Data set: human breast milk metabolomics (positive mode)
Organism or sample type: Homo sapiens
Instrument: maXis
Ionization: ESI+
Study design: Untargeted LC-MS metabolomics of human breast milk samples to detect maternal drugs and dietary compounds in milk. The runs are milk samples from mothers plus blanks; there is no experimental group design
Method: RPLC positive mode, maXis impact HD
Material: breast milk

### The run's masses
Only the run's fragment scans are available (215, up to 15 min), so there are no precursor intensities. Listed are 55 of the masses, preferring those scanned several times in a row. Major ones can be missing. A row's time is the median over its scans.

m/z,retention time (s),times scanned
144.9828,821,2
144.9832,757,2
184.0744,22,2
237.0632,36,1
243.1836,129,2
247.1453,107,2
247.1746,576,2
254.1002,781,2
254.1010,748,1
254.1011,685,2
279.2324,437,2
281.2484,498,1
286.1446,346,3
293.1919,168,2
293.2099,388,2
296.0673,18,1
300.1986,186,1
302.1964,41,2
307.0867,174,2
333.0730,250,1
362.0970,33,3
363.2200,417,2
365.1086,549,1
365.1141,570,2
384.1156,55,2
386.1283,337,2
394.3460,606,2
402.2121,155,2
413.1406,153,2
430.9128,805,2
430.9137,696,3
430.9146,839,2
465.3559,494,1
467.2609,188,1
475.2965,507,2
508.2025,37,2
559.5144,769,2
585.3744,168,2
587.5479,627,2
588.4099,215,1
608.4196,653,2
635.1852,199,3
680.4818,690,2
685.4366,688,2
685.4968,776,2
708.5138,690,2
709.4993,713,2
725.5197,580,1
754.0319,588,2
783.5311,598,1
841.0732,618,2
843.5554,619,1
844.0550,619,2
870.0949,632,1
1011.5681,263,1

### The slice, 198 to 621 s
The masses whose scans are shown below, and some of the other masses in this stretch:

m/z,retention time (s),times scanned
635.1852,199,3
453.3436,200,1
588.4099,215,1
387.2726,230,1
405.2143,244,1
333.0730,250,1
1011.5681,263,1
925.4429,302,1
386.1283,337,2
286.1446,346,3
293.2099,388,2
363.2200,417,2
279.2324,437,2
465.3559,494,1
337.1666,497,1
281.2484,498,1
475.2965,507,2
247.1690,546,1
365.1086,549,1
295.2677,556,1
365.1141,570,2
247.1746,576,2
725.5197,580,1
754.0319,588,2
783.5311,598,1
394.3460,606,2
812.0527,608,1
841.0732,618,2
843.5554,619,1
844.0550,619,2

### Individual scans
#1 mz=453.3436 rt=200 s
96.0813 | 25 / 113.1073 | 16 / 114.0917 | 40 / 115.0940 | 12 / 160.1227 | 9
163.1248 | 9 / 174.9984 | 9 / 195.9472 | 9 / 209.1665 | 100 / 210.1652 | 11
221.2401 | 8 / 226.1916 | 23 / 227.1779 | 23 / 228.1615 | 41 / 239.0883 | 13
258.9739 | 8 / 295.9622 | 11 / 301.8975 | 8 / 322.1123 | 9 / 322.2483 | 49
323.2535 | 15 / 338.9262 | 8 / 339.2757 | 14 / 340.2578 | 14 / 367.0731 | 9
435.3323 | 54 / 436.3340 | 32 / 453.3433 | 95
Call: The ion is C24H45N4O4+. Class: Lactams. A better scan would help confirm this.
Peak assignments:
453.3433 = precursor
435.3323 = C24H43N4O3+ loss of H2O
340.2578 = C18H34N3O3+
339.2757 = C18H35N4O2+
322.2483 = C18H32N3O2+
228.1615 = C12H22NO3+
226.1916 = C12H24N3O+
209.1665 = C12H21N2O+
163.1248 = C10H15N2+
114.0917 = C6H12NO+
113.1073 = C6H13N2+
96.0813 = C6H10N+

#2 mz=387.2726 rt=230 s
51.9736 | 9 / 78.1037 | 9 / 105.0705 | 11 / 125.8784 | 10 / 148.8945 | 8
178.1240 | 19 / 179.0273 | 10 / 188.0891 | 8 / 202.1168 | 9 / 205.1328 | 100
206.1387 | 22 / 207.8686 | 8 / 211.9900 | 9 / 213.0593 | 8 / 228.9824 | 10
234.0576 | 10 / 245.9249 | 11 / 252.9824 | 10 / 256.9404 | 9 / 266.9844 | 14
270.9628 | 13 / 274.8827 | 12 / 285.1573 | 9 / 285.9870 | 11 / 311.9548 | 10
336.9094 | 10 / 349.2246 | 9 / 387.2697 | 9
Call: The ion is C20H36N4NaO2+. A better scan would help confirm this.
Peak assignments:
387.2697 = precursor
285.1573 = C15H22N2NaO2+
178.1240 = C11H16NO+
105.0705 = C8H9+

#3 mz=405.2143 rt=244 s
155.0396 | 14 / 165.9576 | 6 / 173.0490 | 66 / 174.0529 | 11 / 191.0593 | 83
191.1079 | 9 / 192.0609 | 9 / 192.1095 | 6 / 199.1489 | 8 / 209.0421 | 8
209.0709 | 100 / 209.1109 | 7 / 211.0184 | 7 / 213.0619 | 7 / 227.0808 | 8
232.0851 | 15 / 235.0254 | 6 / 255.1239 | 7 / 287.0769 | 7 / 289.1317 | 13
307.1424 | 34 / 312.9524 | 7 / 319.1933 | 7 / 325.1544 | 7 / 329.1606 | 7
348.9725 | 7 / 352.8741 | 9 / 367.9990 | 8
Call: Formula candidates: C20H29N4O5+ 0.09.

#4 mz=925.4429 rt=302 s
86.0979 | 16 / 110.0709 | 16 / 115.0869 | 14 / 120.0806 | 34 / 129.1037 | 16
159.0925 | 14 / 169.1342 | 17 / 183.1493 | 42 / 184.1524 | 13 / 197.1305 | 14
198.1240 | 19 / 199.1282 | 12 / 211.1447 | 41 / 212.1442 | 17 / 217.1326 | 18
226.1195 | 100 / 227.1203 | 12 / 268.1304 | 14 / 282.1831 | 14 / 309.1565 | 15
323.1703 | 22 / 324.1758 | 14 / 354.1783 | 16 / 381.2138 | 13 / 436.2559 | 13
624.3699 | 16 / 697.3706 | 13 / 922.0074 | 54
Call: By mass alone: 129.1037 C6H13N2O+, 115.0869 C5H11N2O+, 86.0979 C5H12N+.

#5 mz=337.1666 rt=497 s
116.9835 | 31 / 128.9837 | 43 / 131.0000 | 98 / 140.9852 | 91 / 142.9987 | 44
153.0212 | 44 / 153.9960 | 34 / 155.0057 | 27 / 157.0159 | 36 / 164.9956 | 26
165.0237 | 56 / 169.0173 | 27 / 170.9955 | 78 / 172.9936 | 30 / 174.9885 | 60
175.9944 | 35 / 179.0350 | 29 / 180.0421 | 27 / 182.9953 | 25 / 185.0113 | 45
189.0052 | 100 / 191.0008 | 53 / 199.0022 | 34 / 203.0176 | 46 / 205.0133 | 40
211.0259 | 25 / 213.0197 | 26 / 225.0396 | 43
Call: Reads as metal adduct ion. A better scan would help confirm this.

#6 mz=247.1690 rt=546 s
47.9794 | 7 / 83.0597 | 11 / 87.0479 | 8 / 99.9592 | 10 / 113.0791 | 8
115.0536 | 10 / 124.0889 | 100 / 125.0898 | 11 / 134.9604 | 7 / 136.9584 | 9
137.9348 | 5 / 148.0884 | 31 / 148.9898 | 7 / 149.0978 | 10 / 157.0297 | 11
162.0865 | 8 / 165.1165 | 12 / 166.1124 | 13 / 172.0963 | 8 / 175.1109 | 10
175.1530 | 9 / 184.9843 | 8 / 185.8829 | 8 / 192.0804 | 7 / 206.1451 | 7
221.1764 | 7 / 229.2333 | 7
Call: Tentative composition C16H23O2+.
Peak assignments:
175.1109 = C12H15O+ loss of C4H8O
149.0978 = C10H13O+ loss of C6H10O
115.0536 = C9H7+

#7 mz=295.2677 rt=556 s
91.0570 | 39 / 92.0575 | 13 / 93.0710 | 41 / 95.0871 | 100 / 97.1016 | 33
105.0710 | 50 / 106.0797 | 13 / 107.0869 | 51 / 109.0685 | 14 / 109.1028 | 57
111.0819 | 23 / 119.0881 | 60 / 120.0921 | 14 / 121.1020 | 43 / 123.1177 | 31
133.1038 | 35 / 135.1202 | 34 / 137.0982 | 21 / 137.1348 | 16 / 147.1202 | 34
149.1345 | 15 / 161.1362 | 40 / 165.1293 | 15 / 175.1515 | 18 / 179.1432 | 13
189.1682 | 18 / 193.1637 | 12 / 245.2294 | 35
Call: By mass alone: 165.1293 C11H17O+, 149.1345 C11H17+, 111.0819 C7H11O+, 109.1028 C8H13+, 95.0871 C7H11+, 93.0710 C7H9+.

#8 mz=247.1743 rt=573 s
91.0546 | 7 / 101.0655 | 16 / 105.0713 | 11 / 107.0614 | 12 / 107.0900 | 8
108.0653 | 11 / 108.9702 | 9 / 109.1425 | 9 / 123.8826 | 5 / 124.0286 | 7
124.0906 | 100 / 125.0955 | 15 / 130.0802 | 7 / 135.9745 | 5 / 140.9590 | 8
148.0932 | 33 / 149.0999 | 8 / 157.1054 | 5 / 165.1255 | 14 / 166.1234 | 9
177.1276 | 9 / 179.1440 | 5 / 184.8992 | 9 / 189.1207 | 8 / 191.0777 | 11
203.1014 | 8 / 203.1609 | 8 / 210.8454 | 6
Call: The ion at 124.0906 would be the monomer if this is a proton-bound dimer. By mass alone: 108.0653 C3H10NO3+.

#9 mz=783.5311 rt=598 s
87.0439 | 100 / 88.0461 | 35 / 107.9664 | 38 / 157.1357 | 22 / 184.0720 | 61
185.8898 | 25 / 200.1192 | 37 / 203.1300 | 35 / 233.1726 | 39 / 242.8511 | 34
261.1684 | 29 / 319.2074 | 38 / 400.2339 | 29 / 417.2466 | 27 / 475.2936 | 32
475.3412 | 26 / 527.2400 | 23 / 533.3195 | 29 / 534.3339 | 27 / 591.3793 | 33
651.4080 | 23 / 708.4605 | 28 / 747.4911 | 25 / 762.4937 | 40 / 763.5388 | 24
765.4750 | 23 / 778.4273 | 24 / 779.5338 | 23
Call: A weak lead: PC 34:6;O, C42H72NO9P, [M+NH4]+.
Peak assignments:
708.4605 = C39H67NO8P+ loss of C3H9NO
534.3339 = C30H49NO5P+
527.2400 = C26H40O9P+
319.2074 = C23H27O+
261.1684 = C13H25O5+
184.0720 = C5H15NO4P+
87.0439 = C4H7O2+

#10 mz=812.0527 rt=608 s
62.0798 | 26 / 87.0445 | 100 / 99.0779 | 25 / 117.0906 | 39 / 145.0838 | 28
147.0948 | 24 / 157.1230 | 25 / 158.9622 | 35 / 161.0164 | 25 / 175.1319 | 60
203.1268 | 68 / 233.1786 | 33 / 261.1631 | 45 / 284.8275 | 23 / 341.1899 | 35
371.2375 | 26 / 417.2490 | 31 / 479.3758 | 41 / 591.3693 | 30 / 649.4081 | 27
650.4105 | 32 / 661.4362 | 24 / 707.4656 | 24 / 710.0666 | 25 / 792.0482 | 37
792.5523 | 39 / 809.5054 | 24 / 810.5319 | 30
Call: Mass differences fit HF to 792.0482. By mass alone: 87.0445 C4H7O2+.

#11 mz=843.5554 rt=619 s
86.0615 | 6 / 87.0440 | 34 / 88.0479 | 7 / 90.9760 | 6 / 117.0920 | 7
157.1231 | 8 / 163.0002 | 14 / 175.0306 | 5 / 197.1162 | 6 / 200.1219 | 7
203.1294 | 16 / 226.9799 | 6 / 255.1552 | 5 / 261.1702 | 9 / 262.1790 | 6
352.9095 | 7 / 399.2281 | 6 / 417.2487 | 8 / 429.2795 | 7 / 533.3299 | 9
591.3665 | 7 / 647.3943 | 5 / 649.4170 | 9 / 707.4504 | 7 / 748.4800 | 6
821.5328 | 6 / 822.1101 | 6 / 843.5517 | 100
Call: By mass alone: 87.0440 C4H7O2+, 86.0615 C4H8NO+.

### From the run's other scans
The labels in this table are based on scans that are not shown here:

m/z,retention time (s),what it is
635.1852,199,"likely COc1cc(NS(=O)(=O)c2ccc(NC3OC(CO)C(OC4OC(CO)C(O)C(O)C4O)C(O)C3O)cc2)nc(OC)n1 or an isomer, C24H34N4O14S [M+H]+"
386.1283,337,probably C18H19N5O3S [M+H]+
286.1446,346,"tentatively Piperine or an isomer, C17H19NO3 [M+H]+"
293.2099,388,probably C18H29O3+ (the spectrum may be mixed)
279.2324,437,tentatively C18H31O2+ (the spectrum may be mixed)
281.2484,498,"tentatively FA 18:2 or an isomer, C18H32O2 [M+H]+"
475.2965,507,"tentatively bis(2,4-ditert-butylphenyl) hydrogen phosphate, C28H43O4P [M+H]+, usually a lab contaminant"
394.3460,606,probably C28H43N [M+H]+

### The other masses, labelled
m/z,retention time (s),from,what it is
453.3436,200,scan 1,probably C24H45N4O4+
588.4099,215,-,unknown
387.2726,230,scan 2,probably C20H36N4NaO2+
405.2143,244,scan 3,unknown
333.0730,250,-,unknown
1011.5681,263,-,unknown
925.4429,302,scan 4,unknown
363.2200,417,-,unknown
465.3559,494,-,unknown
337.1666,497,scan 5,probably a metal adduct ion
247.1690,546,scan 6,tentatively C16H23O2+
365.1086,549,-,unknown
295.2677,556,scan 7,unknown
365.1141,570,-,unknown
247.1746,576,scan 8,unknown
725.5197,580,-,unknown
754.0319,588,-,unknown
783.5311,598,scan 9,"tentatively PC 34:6;O, C42H72NO9P [M+NH4]+"
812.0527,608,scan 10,unknown
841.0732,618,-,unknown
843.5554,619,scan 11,unknown
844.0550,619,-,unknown